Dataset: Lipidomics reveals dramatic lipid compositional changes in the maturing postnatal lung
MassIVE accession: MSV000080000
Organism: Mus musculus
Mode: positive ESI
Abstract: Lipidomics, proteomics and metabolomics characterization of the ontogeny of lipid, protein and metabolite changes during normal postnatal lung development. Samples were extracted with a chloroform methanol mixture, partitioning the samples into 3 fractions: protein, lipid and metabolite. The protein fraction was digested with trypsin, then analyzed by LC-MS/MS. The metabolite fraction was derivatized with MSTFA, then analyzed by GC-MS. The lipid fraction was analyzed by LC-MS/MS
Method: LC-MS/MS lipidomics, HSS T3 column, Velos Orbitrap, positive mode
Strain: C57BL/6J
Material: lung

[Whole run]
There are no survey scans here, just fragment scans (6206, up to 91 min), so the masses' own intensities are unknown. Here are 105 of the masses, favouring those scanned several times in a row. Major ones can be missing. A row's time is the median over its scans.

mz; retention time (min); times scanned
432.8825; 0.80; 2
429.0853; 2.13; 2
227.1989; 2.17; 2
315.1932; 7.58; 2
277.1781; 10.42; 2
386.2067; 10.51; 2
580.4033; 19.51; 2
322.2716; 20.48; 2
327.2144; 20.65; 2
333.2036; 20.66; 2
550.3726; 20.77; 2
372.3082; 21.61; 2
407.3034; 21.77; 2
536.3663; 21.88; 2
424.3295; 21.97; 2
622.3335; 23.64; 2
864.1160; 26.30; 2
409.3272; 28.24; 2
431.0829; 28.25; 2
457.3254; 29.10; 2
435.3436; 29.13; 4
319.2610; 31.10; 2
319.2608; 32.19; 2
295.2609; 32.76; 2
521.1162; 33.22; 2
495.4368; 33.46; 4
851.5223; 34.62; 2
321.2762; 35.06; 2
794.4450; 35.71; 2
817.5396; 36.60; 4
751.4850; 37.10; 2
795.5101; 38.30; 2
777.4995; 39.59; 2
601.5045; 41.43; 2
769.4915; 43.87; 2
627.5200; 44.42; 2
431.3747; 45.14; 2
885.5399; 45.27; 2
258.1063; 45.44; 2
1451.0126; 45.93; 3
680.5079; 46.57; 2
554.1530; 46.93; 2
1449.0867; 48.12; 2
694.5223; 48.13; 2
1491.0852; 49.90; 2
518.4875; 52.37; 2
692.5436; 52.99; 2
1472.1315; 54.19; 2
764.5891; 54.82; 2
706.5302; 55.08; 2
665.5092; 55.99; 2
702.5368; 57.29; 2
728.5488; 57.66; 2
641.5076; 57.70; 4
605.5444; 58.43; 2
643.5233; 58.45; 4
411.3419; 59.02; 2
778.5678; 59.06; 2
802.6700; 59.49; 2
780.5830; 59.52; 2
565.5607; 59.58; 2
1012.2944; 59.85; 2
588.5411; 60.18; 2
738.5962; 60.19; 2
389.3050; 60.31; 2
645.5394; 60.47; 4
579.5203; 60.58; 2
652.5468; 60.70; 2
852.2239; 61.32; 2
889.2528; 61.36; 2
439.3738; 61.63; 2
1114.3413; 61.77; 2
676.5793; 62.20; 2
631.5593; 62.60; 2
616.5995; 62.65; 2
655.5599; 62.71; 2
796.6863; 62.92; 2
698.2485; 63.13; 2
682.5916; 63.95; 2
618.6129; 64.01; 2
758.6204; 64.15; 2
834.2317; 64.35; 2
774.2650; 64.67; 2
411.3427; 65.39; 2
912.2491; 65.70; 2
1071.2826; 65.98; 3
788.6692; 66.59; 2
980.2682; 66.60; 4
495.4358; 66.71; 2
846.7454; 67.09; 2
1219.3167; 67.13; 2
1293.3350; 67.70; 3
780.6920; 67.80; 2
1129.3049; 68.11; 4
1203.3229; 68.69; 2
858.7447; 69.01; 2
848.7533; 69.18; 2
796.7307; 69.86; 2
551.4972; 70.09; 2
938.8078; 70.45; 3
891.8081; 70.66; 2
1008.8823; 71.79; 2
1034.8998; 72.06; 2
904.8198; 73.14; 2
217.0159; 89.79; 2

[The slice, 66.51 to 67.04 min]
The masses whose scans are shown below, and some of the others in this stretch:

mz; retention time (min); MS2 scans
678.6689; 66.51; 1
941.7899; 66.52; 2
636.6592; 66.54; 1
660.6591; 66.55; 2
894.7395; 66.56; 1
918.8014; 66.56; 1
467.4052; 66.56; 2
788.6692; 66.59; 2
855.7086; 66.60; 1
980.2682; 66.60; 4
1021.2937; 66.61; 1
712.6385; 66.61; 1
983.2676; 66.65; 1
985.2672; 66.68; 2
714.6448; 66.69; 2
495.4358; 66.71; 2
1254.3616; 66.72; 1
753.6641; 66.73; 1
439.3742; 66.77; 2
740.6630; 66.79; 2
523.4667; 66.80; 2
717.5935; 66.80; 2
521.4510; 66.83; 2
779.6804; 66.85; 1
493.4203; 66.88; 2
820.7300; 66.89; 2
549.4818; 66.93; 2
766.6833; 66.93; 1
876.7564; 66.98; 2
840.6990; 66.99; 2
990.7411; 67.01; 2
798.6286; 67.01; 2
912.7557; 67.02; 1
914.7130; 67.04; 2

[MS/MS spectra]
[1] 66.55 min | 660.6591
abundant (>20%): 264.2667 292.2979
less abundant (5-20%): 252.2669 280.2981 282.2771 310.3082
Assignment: The ion is C44H86NO2+.
Assigned peaks: 252.2669: C17H34N+; 264.2667: C18H34N+; 280.2981: C19H38N+; 282.2771: C18H36NO+; 292.2979: C20H38N+; 310.3082: C20H40NO+

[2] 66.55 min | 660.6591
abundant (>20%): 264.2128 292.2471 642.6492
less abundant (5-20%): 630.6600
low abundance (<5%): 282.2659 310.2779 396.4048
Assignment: Ion formula probably C44H86NO2+. This scan alone may not settle the call.
Assigned peaks: 642.6492: C44H84NO+ loss of H2O

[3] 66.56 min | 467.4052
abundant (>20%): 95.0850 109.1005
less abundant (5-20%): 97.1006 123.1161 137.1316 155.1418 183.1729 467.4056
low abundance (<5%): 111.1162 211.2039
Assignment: Ion formula probably C29H55O4+. Class: Glycerolipids.
Assigned peaks: 95.0850: C7H11+; 97.1006: C7H13+; 109.1005: C8H13+; 111.1162: C8H15+; 123.1161: C9H15+; 137.1316: C10H17+; 155.1418: C10H19O+; 183.1729: C12H23O+; 467.4056: C29H55O4+ (precursor)

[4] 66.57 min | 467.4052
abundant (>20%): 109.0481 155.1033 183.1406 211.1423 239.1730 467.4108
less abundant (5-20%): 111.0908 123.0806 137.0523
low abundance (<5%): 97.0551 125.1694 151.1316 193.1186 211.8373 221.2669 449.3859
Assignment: Small ions: 123.0806 C8H11O+, 111.0908 C6H11N2+, 109.0481 C3H9O4+. Formula: undetermined. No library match.

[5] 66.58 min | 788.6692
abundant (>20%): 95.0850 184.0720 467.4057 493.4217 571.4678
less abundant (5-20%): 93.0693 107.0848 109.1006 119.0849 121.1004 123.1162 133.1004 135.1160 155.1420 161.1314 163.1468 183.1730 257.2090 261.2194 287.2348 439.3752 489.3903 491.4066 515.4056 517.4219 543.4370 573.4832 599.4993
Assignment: Small ions: 163.1468 C12H19+, 161.1314 C12H17+, 135.1160 C10H15+, 133.1004 C10H13+, 123.1162 C9H15+, 121.1004 C9H13+, 119.0849 C9H11+, 109.1006 C8H13+, 107.0848 C8H11+, 95.0850 C7H11+, 93.0693 C7H9+. Formula: undetermined. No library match.

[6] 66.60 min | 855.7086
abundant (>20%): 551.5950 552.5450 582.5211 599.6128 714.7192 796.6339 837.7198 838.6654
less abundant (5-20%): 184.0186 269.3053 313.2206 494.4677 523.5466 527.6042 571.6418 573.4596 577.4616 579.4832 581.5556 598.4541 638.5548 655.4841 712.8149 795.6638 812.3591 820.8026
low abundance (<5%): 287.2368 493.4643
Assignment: Ion formula probably C53H95N2O6+. Another ion of the same compound would help confirm this.

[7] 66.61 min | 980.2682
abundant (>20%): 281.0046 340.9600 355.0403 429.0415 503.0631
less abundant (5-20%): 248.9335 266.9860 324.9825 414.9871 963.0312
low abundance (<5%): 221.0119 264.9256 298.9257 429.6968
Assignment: Likely siloxane background ion. This scan alone may not settle the call.

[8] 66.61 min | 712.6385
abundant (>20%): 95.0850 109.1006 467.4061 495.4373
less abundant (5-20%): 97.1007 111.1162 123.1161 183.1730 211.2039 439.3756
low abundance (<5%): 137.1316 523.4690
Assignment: Lipid: TG 40:0 (C43H82O6, [M+NH4]+). Sum composition; the individual chains are not resolved.
Assigned peaks: 95.0850: C7H11+; 97.1007: C7H13+; 109.1006: C8H13+; 111.1162: C8H15+; 123.1161: C9H15+; 137.1316: C10H17+; 183.1730: C12H23O+; 211.2039: C14H27O+; 439.3756: C27H51O4+; 467.4061: C29H55O4+; 495.4373: C31H59O4+

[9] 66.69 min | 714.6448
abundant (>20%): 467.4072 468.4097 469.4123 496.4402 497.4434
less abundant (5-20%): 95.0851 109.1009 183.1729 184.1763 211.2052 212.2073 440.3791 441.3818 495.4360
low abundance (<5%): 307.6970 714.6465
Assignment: Small ions: 109.1009 C8H13+, 95.0851 C7H11+. Formula: undetermined. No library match.

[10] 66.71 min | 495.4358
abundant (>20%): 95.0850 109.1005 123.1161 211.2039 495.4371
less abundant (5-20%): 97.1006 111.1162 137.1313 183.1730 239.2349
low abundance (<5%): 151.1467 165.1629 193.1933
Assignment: Ion formula probably C31H59O4+.
Assigned peaks: 95.0850: C7H11+; 97.1006: C7H13+; 109.1005: C8H13+; 111.1162: C8H15+; 123.1161: C9H15+; 137.1313: C10H17+; 151.1467: C11H19+; 165.1629: C12H21+; 183.1730: C12H23O+; 193.1933: C14H25+; 211.2039: C14H27O+; 239.2349: C16H31O+; 495.4371: C31H59O4+ (precursor)

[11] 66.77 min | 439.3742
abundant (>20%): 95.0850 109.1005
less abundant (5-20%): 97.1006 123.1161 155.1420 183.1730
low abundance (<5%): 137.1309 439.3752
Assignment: Ion formula probably C27H51O4+. Class: Glycerolipids.
Assigned peaks: 95.0850: C7H11+; 97.1006: C7H13+; 109.1005: C8H13+; 123.1161: C9H15+; 155.1420: C10H19O+; 183.1730: C12H23O+; 439.3752: C27H51O4+ (precursor)

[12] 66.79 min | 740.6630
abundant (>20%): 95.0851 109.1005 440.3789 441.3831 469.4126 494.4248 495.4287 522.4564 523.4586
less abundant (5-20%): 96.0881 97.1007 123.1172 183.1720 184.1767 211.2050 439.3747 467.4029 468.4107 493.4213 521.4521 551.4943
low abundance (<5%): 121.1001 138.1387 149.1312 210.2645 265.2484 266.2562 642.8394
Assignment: Small ions: 109.1005 C8H13+, 97.1007 C7H13+, 95.0851 C7H11+. Formula: undetermined. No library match.

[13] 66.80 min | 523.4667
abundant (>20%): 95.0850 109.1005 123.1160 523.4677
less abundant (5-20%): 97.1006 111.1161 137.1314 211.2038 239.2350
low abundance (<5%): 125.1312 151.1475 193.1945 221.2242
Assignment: The ion is C33H63O4+. Class: Glycerolipids.
Assigned peaks: 95.0850: C7H11+; 97.1006: C7H13+; 109.1005: C8H13+; 111.1161: C8H15+; 123.1160: C9H15+; 137.1314: C10H17+; 151.1475: C11H19+; 193.1945: C14H25+; 211.2038: C14H27O+; 221.2242: C16H29+; 239.2350: C16H31O+; 523.4677: C33H63O4+ (precursor)

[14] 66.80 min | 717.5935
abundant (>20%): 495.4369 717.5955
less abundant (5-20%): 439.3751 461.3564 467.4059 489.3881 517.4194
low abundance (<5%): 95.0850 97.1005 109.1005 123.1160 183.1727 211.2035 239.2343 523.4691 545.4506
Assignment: Ion C43H82NaO6+, likely [M+Na]+ of C43H82O6; structure open. Class: Glycerolipids.
Assigned peaks: 95.0850: C7H11+; 109.1005: C8H13+; 123.1160: C9H15+; 183.1727: C12H23O+; 211.2035: C14H27O+; 239.2343: C16H31O+; 461.3564: C27H50NaO4+; 489.3881: C29H54NaO4+; 517.4194: C31H58NaO4+; 545.4506: C33H62NaO4+; 717.5955: C43H82NaO6+ (precursor)

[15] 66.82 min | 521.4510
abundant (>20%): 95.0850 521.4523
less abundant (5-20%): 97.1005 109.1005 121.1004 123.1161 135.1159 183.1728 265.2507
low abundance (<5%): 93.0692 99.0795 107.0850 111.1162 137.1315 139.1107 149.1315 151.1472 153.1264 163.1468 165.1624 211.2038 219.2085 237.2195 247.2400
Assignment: The ion is C33H61O4+. Class: Glycerolipids.
Assigned peaks: 93.0692: C7H9+; 95.0850: C7H11+; 97.1005: C7H13+; 107.0850: C8H11+; 109.1005: C8H13+; 111.1162: C8H15+; 121.1004: C9H13+; 123.1161: C9H15+; 135.1159: C10H15+; 137.1315: C10H17+; 139.1107: C9H15O+; 149.1315: C11H17+; 151.1472: C11H19+; 153.1264: C10H17O+; 163.1468: C12H19+; 165.1624: C12H21+; 183.1728: C12H23O+; 211.2038: C14H27O+; 219.2085: C16H27+; 237.2195: C16H29O+; 247.2400: C18H31+; 265.2507: C18H33O+; 521.4523: C33H61O4+ (precursor)

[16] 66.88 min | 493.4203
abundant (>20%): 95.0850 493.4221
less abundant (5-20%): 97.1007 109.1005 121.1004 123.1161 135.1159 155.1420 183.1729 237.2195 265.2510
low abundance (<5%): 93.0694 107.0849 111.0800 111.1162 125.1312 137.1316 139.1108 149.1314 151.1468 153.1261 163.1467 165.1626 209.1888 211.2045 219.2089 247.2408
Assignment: Ion C31H57O4+, likely [M+H-H2O]+ of C31H58O5; structure open. Class: Glycerolipids.
Assigned peaks: 93.0694: C7H9+; 95.0850: C7H11+; 97.1007: C7H13+; 107.0849: C8H11+; 109.1005: C8H13+; 111.1162: C8H15+; 121.1004: C9H13+; 123.1161: C9H15+; 135.1159: C10H15+; 137.1316: C10H17+; 139.1108: C9H15O+; 149.1314: C11H17+; 151.1468: C11H19+; 153.1261: C10H17O+; 155.1420: C10H19O+; 163.1467: C12H19+; 165.1626: C12H21+; 183.1729: C12H23O+; 209.1888: C14H25O+; 219.2089: C16H27+; 237.2195: C16H29O+; 247.2408: C18H31+; 265.2510: C18H33O+; 493.4221: C31H57O4+ (precursor)

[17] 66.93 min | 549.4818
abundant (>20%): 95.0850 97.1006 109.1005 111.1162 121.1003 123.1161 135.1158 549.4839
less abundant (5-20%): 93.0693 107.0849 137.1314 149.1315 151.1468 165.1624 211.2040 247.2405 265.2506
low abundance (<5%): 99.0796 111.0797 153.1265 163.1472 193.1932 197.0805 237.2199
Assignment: Ion C35H65O4+, likely [M+H-H2O]+ of C35H66O5; structure open. Class: Glycerolipids.
Assigned peaks: 93.0693: C7H9+; 95.0850: C7H11+; 97.1006: C7H13+; 107.0849: C8H11+; 109.1005: C8H13+; 111.0797: C7H11O+; 111.1162: C8H15+; 121.1003: C9H13+; 123.1161: C9H15+; 135.1158: C10H15+; 137.1314: C10H17+; 149.1315: C11H17+; 151.1468: C11H19+; 163.1472: C12H19+; 165.1624: C12H21+; 211.2040: C14H27O+; 237.2199: C16H29O+; 247.2405: C18H31+; 265.2506: C18H33O+; 549.4839: C35H65O4+ (precursor)

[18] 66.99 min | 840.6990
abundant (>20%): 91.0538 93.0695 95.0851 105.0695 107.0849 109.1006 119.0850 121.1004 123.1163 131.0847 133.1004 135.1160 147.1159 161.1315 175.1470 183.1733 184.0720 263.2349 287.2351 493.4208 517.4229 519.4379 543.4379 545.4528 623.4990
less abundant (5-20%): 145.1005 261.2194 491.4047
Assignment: Lipid: TG 50:6 (C53H90O6, [M+NH4]+). Only the total of carbons and double bonds is known.
Assigned peaks: 91.0538: C7H7+; 93.0695: C7H9+; 95.0851: C7H11+; 105.0695: C8H9+; 107.0849: C8H11+; 109.1006: C8H13+; 119.0850: C9H11+; 121.1004: C9H13+; 123.1163: C9H15+; 131.0847: C10H11+; 133.1004: C10H13+; 135.1160: C10H15+; 145.1005: C11H13+; 147.1159: C11H15+; 161.1315: C12H17+; 175.1470: C13H19+; 183.1733: C12H23O+; 261.2194: C18H29O+; 263.2349: C18H31O+; 287.2351: C20H31O+; 491.4047: C31H55O4+; 493.4208: C31H57O4+; 517.4229: C33H57O4+; 519.4379: C33H59O4+; 543.4379: C35H59O4+; 545.4528: C35H61O4+; 623.4990: C41H67O4+

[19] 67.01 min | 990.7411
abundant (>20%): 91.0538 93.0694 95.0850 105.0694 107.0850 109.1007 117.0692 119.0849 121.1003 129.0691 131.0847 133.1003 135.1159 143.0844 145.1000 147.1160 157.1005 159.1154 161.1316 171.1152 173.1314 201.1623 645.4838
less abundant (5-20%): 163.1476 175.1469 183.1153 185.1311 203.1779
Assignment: Ion C65H100NO6+, likely [M+NH4]+ of C65H96O6; structure open. Class: Glycerolipids.
Assigned peaks: 91.0538: C7H7+; 93.0694: C7H9+; 95.0850: C7H11+; 105.0694: C8H9+; 107.0850: C8H11+; 109.1007: C8H13+; 117.0692: C9H9+; 119.0849: C9H11+; 121.1003: C9H13+; 129.0691: C10H9+; 131.0847: C10H11+; 133.1003: C10H13+; 135.1159: C10H15+; 143.0844: C11H11+; 145.1000: C11H13+; 147.1160: C11H15+; 157.1005: C12H13+; 159.1154: C12H15+; 161.1316: C12H17+; 163.1476: C12H19+; 171.1152: C13H15+; 173.1314: C13H17+; 175.1469: C13H19+; 183.1153: C14H15+; 185.1311: C14H17+; 201.1623: C15H21+; 203.1779: C15H23+; 645.4838: C43H65O4+

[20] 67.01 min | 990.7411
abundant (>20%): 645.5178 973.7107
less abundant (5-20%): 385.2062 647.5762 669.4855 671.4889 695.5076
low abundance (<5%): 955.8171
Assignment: Ion C65H100NO6+, likely [M+NH4]+ of C65H96O6; structure open. Class: Glycerolipids. This scan alone may not settle the call.
Assigned peaks: 645.5178: C44H69O3+; 669.4855: C45H65O4+; 671.4889: C44H65NO4+•; 695.5076: C43H69NO6+•

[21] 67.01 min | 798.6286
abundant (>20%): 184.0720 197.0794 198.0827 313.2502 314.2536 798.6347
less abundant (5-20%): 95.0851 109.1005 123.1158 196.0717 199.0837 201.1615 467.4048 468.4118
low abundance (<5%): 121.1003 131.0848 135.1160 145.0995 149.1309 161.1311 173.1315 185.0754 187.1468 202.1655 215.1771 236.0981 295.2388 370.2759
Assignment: ether phosphatidylcholine; PC O-38:3; C46H88NO7P; [M+H]+. Sum composition; the individual chains are not resolved.
Assigned peaks: 95.0851: C7H11+; 109.1005: C8H13+; 121.1003: C9H13+; 123.1158: C9H15+; 131.0848: C10H11+; 135.1160: C10H15+; 145.0995: C11H13+; 149.1309: C11H17+; 173.1315: C13H17+; 184.0720: C5H15NO4P+; 187.1468: C14H19+; 196.0717: C6H15NO4P+; 197.0794: C10H13O4+; 201.1615: C15H21+; 215.1771: C16H23+; 313.2502: C22H33O+; 467.4048: C29H55O4+; 798.6347: C46H89NO7P+ (precursor)

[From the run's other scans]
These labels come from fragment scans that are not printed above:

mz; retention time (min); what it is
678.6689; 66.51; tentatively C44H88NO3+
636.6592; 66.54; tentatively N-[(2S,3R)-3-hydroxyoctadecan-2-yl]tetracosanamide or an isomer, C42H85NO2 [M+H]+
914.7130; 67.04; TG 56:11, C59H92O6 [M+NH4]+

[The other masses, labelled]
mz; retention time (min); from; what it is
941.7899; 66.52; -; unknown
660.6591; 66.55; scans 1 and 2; C44H86NO2+
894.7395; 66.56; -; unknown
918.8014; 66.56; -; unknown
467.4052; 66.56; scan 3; tentatively C29H55O4+
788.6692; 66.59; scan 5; unknown
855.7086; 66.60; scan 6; tentatively C53H95N2O6+
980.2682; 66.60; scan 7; probably a siloxane background ion
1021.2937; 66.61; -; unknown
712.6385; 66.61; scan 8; TG 40:0, C43H82O6 [M+NH4]+
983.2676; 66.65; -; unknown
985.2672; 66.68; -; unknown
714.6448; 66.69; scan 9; unknown
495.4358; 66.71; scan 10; tentatively C31H59O4+
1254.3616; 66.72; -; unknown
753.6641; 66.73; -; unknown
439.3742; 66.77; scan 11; tentatively C27H51O4+
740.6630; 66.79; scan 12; unknown
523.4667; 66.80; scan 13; C33H63O4+
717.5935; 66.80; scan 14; probably C43H82O6 [M+Na]+
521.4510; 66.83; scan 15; C33H61O4+
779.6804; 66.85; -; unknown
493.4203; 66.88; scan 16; probably C31H58O5 [M+H-H2O]+
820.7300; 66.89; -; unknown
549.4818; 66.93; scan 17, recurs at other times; probably C35H66O5 [M+H-H2O]+ (perhaps background, or a peak's tail)
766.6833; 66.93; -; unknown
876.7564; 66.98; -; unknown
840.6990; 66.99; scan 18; TG 50:6, C53H90O6 [M+NH4]+
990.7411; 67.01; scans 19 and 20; probably C65H96O6 [M+NH4]+
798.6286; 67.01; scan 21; PC O-38:3, C46H88NO7P [M+H]+
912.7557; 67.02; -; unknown